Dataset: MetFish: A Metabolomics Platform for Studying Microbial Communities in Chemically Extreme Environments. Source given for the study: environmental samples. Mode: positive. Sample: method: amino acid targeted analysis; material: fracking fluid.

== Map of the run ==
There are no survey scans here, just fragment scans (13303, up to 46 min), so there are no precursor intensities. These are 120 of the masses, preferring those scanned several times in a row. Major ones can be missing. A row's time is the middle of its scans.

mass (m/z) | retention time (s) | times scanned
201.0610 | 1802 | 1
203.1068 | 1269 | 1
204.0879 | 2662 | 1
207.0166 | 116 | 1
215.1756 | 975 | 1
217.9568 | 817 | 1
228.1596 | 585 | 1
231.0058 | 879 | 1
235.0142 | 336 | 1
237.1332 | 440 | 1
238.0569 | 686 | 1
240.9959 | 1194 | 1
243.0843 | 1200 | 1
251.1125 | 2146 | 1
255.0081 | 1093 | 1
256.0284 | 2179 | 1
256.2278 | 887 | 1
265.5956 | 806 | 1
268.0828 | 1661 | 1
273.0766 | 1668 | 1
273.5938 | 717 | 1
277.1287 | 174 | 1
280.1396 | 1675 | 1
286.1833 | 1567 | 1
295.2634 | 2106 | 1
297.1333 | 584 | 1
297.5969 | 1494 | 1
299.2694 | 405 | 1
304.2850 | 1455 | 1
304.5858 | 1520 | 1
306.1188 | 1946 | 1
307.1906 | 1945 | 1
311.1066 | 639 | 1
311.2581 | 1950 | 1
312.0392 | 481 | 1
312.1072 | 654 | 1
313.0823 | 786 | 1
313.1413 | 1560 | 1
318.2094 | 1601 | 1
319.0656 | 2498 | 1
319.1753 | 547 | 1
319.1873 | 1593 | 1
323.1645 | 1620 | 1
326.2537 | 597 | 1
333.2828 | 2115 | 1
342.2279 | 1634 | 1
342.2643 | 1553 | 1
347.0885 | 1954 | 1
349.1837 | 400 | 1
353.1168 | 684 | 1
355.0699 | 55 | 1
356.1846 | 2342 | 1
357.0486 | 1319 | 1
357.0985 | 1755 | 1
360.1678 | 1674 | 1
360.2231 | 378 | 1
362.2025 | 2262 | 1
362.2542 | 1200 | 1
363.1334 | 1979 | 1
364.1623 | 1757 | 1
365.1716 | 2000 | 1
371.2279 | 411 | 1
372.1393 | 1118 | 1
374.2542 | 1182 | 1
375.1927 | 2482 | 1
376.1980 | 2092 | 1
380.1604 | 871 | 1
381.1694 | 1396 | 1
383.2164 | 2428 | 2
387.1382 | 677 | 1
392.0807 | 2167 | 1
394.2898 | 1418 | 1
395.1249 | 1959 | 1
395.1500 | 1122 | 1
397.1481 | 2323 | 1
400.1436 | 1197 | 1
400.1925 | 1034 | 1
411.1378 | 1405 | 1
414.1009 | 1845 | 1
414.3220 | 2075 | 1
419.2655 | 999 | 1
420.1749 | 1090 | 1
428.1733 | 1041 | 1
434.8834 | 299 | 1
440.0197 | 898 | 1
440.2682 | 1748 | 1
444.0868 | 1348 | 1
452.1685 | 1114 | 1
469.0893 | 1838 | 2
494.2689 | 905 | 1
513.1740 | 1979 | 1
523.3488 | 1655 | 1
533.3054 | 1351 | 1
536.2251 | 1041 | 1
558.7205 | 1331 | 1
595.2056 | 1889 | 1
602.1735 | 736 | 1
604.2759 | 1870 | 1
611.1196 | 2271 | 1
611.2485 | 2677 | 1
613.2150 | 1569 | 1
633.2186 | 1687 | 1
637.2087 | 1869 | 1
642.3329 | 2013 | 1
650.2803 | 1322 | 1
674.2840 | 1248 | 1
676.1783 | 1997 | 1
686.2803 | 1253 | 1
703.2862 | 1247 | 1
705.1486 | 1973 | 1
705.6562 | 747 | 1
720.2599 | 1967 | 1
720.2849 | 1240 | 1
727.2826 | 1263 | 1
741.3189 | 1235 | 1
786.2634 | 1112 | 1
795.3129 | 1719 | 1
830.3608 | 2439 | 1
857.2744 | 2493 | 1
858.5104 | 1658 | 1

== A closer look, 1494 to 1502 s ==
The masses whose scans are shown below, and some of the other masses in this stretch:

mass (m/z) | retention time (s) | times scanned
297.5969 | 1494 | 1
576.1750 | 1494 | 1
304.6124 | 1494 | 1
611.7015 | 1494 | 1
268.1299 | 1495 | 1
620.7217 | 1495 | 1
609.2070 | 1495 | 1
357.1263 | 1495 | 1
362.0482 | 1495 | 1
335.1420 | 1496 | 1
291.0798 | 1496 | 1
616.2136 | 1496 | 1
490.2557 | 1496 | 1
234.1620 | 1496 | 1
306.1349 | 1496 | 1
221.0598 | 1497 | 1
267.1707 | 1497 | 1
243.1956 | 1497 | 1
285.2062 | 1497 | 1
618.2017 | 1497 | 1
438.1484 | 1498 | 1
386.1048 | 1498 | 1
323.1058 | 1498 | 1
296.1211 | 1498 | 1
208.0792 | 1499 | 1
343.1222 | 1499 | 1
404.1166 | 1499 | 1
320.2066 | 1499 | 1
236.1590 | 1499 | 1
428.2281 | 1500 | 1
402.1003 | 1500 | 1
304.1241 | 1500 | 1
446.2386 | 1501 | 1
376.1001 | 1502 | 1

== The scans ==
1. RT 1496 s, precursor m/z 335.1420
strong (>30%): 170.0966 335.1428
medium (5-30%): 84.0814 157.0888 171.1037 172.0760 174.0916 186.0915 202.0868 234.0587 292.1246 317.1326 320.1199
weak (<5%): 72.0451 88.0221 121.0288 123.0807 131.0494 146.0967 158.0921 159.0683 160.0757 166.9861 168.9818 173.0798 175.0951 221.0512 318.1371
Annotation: [M+H]+ of C17H22N2O3S; a weak lead is 1-[5-(dimethylamino)naphthalen-1-yl]sulfonylpiperidin-3-ol, CN(C)c1cccc2c(S(=O)(=O)N3CCCC(O)C3)cccc12 or something close to it. (p = 0.52). Likely class: Naphthalenes.
Fragment ions: m/z 84.0814 C5H10N+; m/z 121.0288 C7H5O2+; m/z 131.0494 C9H7O+; m/z 146.0967 C10H12N+; m/z 157.0888 C11H11N+•; m/z 172.0760 C11H10NO+; m/z 186.0915 C12H12NO+; m/z 202.0868 C12H12NO2+; m/z 234.0587 C12H12NO2S+; m/z 292.1246 C15H20N2O2S+•; m/z 317.1326 C17H21N2O2S+ (loss of H2O); m/z 320.1199 C16H20N2O3S+•; m/z 335.1428 C17H23N2O3S+ (precursor)
Candidates for C17H22N2O3S [M+H]+, with the chance of each: 41% 1-[5-(dimethylamino)naphthalen-1-yl]sulfonylpiperidin-3-ol, CN(C)c1cccc2c(S(=O)(=O)N3CCCC(O)C3)cccc12; 17% 1-[5-(dimethylamino)naphthalen-1-yl]sulfonylpiperidin-4-ol, CN(C)c1cccc2c(S(=O)(=O)N3CCC(O)CC3)cccc12; 4% CN(C)c1cccc2c(S(=O)(=O)N3CCCC3CO)cccc12; 38% something else

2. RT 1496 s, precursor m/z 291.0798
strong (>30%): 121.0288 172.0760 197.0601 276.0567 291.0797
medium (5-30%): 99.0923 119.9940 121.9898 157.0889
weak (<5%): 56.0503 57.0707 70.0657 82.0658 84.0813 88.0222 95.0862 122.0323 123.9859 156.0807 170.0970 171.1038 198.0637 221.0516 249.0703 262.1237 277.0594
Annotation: Tentative formulas, best first: C14H15N2O3S+, score 0.58. The first would be C14H14N2O3S as [M+H]+. Assuming C14H15N2O3S+: assigned ions: 197.0601 C13H9O2+, 172.0760 C11H10NO+, 121.0288 C7H5O2+. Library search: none.

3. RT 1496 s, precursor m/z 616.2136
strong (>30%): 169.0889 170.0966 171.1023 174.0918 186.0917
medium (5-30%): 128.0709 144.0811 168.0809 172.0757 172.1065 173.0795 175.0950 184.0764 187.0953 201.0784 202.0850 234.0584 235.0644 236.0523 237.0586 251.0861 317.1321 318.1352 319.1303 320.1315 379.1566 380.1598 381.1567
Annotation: Small ions: 144.0811 C10H10N+. Formula: undetermined. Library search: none.

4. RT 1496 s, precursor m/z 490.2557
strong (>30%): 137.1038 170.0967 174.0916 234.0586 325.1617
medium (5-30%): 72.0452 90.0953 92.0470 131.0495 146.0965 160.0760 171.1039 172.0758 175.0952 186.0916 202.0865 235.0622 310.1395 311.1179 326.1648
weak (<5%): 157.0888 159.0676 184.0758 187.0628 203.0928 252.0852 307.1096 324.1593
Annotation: Small ions: 146.0965 C10H12N+, 72.0452 C3H6NO+. Formula: undetermined. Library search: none.

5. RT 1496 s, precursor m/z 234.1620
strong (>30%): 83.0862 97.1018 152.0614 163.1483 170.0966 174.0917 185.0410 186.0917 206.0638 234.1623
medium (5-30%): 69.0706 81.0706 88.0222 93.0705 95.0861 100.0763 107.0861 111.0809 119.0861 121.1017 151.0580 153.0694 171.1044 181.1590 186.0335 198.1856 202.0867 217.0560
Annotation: Neutral losses: HCl to 198.1856. Small ions: 163.1483 C12H19+, 121.1017 C9H13+, 119.0861 C9H11+, 111.0809 C7H11O+, 107.0861 C8H11+, 100.0763 C5H10NO+, 97.1018 C7H13+, 95.0861 C7H11+, 93.0705 C7H9+, 83.0862 C6H11+, 81.0706 C6H9+, 69.0706 C5H9+. Formula: undetermined. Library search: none.

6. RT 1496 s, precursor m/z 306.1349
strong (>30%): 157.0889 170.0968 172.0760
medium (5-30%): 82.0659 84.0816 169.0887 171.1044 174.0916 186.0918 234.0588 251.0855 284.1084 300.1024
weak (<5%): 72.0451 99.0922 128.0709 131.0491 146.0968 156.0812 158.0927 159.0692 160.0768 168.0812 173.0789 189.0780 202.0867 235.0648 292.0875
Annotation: Small ions: 84.0816 C5H10N+, 82.0659 C5H8N+. Tentative formulas, best first: C16H20NO5+, score 0.49. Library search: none.

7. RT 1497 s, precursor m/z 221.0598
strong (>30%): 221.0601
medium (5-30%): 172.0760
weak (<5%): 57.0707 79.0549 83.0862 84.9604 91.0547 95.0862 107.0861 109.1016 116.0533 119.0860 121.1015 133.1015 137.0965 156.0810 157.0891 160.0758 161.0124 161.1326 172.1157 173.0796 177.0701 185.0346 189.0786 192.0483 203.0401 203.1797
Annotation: Neutral losses: CO2 to 177.0701. Small ions: 156.0810 C11H10N+, 109.1016 C8H13+, 107.0861 C8H11+, 95.0862 C7H11+, 83.0862 C6H11+, 79.0549 C6H7+, 57.0707 C4H9+. Formula: undetermined. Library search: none.

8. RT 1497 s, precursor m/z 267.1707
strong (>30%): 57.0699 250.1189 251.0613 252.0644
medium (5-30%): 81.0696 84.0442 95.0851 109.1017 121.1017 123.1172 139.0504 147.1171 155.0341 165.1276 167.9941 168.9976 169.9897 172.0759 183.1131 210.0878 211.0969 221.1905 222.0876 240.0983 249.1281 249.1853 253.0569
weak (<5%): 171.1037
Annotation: Small ions: 147.1171 C11H15+, 139.0504 C6H7N2O2+, 123.1172 C9H15+, 121.1017 C9H13+, 109.1017 C8H13+, 84.0442 C4H6NO+, 81.0696 C6H9+, 57.0699 C4H9+. Formula: undetermined. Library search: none.

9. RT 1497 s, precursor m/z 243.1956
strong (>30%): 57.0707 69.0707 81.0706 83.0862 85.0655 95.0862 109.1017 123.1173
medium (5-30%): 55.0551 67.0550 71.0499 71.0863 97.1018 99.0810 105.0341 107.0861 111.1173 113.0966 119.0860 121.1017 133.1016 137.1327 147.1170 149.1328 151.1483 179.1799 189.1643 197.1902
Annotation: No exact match. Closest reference: 9,10-Dihydroxystearic acid, CCCCCCCCC(O)C(O)CCCCCCCC(=O)O ([M+H-H2O]+ 299.2581), shifted by -56.0626 (-C4H8). Ion formula C14H27O3+. The scaffold is a hypothesis.
Fragment ions: m/z 55.0551 C4H7+; m/z 57.0707 C4H9+; m/z 67.0550 C5H7+; m/z 69.0707 C5H9+; m/z 71.0863 C5H11+; m/z 81.0706 C6H9+; m/z 83.0862 C6H11+; m/z 85.0655 C5H9O+; m/z 95.0862 C7H11+; m/z 97.1018 C7H13+; m/z 99.0810 C6H11O+; m/z 109.1017 C8H13+; m/z 111.1173 C8H15+; m/z 123.1173 C9H15+; m/z 133.1016 C10H13+; m/z 147.1170 C11H15+; m/z 189.1643 C14H21+ (loss of 3 H2O); m/z 197.1902 C13H25O+ (loss of CH2O2)

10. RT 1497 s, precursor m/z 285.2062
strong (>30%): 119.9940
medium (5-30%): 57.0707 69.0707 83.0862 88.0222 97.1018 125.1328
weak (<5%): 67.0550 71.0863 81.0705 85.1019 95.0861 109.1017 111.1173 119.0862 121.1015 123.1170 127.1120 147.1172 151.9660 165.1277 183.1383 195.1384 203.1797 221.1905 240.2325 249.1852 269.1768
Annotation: Small ions: 125.1328 C9H17+, 97.1018 C7H13+, 83.0862 C6H11+, 69.0707 C5H9+, 57.0707 C4H9+. Formula: undetermined. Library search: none.

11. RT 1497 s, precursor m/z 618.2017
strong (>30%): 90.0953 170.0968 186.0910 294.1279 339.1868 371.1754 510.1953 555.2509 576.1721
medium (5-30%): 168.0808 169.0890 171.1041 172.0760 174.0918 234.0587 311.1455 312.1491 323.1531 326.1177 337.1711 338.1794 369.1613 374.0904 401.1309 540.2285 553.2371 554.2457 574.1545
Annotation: Formula: undetermined. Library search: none.

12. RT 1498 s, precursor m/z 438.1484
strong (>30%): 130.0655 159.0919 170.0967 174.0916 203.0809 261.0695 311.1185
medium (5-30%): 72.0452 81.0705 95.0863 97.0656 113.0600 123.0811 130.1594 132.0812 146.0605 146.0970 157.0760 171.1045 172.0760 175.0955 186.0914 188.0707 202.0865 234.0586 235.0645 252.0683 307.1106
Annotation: [M+H]+ of C23H23N3O4S; best candidate, uncertain: CN(C)c1cccc2c(S(=O)(=O)NC(Cc3c[nH]c4ccccc34)C(=O)O)cccc12. (p = 0.56). Likely class: Naphthalenes.
Fragment ions: m/z 72.0452 C3H6NO+; m/z 81.0705 C6H9+; m/z 95.0863 C7H11+; m/z 97.0656 C6H9O+; m/z 113.0600 C6H9O2+; m/z 123.0811 C8H11O+; m/z 130.0655 C9H8N+; m/z 132.0812 C9H10N+; m/z 146.0605 C9H8NO+; m/z 146.0970 C10H12N+; m/z 157.0760 C10H9N2+; m/z 159.0919 C10H11N2+; m/z 172.0760 C11H10NO+; m/z 186.0914 C12H12NO+; m/z 188.0707 C11H10NO2+; m/z 202.0865 C12H12NO2+; m/z 234.0586 C12H12NO2S+; m/z 261.0695 C13H13N2O2S+; m/z 307.1106 C18H15N2O3+; m/z 311.1185 C21H15N2O+
Candidates for C23H23N3O4S [M+H]+, with the chance of each: 56% CN(C)c1cccc2c(S(=O)(=O)NC(Cc3c[nH]c4ccccc34)C(=O)O)cccc12; 44% something else

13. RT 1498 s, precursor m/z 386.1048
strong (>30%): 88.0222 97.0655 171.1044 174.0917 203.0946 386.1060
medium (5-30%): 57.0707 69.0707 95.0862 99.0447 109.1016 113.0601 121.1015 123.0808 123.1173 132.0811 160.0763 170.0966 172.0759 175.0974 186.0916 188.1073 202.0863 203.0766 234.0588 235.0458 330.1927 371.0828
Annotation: Small ions: 132.0811 C9H10N+, 123.1173 C9H15+, 123.0808 C8H11O+, 121.1015 C9H13+, 113.0601 C6H9O2+, 109.1016 C8H13+, 99.0447 C5H7O2+, 97.0655 C6H9O+, 95.0862 C7H11+, 69.0707 C5H9+, 57.0707 C4H9+. Tentative formulas, best first: C20H20NO5S+, score 0.19; C14H21NNaO10+, score 0.10. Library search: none.

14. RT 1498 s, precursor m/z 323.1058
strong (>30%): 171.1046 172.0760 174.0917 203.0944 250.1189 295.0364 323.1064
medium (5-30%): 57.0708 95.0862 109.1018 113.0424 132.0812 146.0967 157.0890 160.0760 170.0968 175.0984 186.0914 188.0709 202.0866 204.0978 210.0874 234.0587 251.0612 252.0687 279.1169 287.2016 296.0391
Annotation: Neutral losses: CO2 to 279.1169. Small ions: 146.0967 C10H12N+, 132.0812 C9H10N+, 109.1018 C8H13+, 95.0862 C7H11+, 57.0708 C4H9+. Formula: undetermined. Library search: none.

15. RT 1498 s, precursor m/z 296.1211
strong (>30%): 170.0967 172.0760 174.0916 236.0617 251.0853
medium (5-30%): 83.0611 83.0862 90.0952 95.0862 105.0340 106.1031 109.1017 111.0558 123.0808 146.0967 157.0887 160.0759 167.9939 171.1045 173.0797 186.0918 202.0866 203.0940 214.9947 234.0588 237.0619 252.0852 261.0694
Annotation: Small ions: 111.0558 C5H7N2O+, 95.0862 C7H11+, 83.0862 C6H11+, 83.0611 C4H7N2+. Formula: undetermined. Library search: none.

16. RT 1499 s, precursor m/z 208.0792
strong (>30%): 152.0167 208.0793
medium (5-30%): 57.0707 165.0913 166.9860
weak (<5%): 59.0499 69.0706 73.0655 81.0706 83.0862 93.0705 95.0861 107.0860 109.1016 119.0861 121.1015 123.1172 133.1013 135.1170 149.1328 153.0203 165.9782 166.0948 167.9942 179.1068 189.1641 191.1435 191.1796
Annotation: Ion formula probably C11H14NOS+. (p = 0.68).
Fragment ions: m/z 57.0707 C4H9+; m/z 59.0499 C3H7O+; m/z 73.0655 C4H9O+; m/z 95.0861 C7H11+; m/z 107.0860 C8H11+; m/z 109.1016 C8H13+ (loss of C3HNOS); m/z 121.1015 C9H13+ (loss of C2HNOS); m/z 152.0167 C7H6NOS+ (loss of C4H8); m/z 208.0793 C11H14NOS+ (precursor)
Candidates for C11H13NOS [M+H]+, with the chance of each: 42% 2-Butyl-1-2-benzisothiazolin-3-one, CCCCn1sc2ccccc2c1=O; 58% something else

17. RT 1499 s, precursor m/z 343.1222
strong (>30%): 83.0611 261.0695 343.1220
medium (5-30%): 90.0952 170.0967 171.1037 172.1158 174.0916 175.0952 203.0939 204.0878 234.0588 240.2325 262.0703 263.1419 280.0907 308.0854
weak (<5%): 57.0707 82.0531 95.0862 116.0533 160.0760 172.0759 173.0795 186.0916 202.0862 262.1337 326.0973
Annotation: Reads as calcium adduct ion (CaC15H26NO3Cl+). (p = 0.51)

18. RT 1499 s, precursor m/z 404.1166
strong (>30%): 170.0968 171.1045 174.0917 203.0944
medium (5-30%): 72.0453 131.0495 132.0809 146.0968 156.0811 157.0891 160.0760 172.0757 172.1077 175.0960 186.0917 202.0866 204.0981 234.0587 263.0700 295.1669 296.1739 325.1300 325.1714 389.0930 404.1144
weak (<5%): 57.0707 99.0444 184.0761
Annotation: Ion formula probably C20H22NO6S+. (p = 0.56).
Fragment ions: m/z 57.0707 C4H9+; m/z 72.0453 C3H6NO+; m/z 99.0444 C5H7O2+; m/z 131.0495 C9H7O+; m/z 132.0809 C9H10N+; m/z 146.0968 C10H12N+; m/z 156.0811 C11H10N+; m/z 160.0760 C10H10NO+; m/z 172.0757 C11H10NO+; m/z 184.0761 C12H10NO+; m/z 186.0917 C12H12NO+; m/z 202.0866 C12H12NO2+; m/z 203.0944 C12H13NO2+•; m/z 234.0587 C12H12NO2S+; m/z 404.1144 C20H22NO6S+ (precursor)

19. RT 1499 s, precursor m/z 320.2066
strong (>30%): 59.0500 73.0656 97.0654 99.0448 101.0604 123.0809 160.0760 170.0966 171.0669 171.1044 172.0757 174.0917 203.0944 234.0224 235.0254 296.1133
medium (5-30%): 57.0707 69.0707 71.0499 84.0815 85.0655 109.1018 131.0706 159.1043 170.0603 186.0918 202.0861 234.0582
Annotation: Small ions: 123.0809 C8H11O+, 109.1018 C8H13+, 101.0604 C5H9O2+, 99.0448 C5H7O2+, 97.0654 C6H9O+, 85.0655 C5H9O+, 84.0815 C5H10N+, 73.0656 C4H9O+, 71.0499 C4H7O+, 69.0707 C5H9+, 59.0500 C3H7O+, 57.0707 C4H9+. Tentative formulas, best first: C15H30NO6+, score 0.25. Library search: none.

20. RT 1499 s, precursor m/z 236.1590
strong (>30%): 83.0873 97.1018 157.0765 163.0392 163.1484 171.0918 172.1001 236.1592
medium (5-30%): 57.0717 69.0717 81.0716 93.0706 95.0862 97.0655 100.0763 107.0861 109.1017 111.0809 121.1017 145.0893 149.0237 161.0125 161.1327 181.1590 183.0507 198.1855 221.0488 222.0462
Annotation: Small ions: 163.1484 C12H19+, 161.1327 C12H17+. Formula: undetermined. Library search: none.

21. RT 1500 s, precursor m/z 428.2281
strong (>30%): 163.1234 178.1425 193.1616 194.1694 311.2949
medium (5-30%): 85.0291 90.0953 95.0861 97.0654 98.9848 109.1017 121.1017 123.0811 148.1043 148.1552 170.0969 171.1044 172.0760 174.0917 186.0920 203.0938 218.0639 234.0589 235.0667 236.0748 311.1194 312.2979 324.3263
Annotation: Small ions: 163.1234 C10H15N2+, 123.0811 C8H11O+, 121.1017 C9H13+, 109.1017 C8H13+, 97.0654 C6H9O+, 95.0861 C7H11+, 85.0291 C4H5O2+. Formula: undetermined. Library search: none.

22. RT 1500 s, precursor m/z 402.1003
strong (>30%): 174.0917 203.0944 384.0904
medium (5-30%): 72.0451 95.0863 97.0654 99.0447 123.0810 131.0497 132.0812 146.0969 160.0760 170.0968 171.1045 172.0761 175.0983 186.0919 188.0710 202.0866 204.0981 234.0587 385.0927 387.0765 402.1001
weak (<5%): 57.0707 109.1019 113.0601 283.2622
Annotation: Ion formula probably C20H20NO6S+. (p = 0.75).
Fragment ions: m/z 57.0707 C4H9+; m/z 72.0451 C3H6NO+; m/z 95.0863 C7H11+; m/z 97.0654 C6H9O+; m/z 99.0447 C5H7O2+; m/z 109.1019 C8H13+; m/z 113.0601 C6H9O2+; m/z 123.0810 C8H11O+; m/z 131.0497 C9H7O+; m/z 132.0812 C9H10N+; m/z 146.0969 C10H12N+; m/z 160.0760 C10H10NO+; m/z 172.0761 C11H10NO+; m/z 186.0919 C12H12NO+; m/z 188.0710 C11H10NO2+; m/z 202.0866 C12H12NO2+; m/z 203.0944 C12H13NO2+•; m/z 234.0587 C12H12NO2S+; m/z 384.0904 C20H18NO5S+ (loss of H2O); m/z 402.1001 C20H20NO6S+ (precursor)

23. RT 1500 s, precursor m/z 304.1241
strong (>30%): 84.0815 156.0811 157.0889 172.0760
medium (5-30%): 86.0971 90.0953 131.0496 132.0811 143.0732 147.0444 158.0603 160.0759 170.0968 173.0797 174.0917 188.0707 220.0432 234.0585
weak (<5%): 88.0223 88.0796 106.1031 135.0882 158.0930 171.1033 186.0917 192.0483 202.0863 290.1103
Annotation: Small ions: 86.0971 C5H12N+, 84.0815 C5H10N+. Formula: undetermined. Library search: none.

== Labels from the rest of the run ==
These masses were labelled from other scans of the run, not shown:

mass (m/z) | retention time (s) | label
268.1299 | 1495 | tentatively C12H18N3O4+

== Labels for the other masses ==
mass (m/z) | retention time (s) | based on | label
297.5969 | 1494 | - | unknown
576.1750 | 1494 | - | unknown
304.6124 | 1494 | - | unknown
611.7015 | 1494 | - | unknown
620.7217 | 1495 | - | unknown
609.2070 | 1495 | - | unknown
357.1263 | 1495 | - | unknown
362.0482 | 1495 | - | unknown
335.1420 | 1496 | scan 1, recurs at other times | tentatively 1-[5-(dimethylamino)naphthalen-1-yl]sulfonylpiperidin-3-ol or an isomer, C17H22N2O3S [M+H]+ (perhaps background, or a peak's tail)
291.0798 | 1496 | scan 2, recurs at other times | unknown (perhaps background, or a peak's tail)
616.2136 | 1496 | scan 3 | unknown
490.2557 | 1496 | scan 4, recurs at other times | unknown (perhaps background, or a peak's tail)
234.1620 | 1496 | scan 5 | unknown
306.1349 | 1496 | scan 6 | unknown
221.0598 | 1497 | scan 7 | unknown
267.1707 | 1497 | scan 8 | unknown
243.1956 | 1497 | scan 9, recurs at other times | C14H27O3+ (perhaps background, or a peak's tail)
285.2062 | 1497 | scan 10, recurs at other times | unknown (perhaps background, or a peak's tail)
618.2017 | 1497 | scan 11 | unknown
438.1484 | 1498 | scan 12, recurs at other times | tentatively CN(C)c1cccc2c(S(=O)(=O)NC(Cc3c[nH]c4ccccc34)C(=O)O)cccc12, C23H23N3O4S [M+H]+ (perhaps background, or a peak's tail)
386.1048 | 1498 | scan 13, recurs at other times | unknown (perhaps background, or a peak's tail)
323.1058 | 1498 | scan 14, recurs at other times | unknown (perhaps background, or a peak's tail)
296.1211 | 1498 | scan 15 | unknown
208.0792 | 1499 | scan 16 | tentatively C11H14NOS+
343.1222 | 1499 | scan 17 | probably a calcium adduct ion
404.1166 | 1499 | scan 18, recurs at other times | tentatively C20H22NO6S+ (perhaps background, or a peak's tail)
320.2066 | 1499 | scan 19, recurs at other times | unknown (perhaps background, or a peak's tail)
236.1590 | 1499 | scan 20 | unknown
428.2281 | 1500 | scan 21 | unknown
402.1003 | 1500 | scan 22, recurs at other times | tentatively C20H20NO6S+ (perhaps background, or a peak's tail)
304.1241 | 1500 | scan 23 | unknown
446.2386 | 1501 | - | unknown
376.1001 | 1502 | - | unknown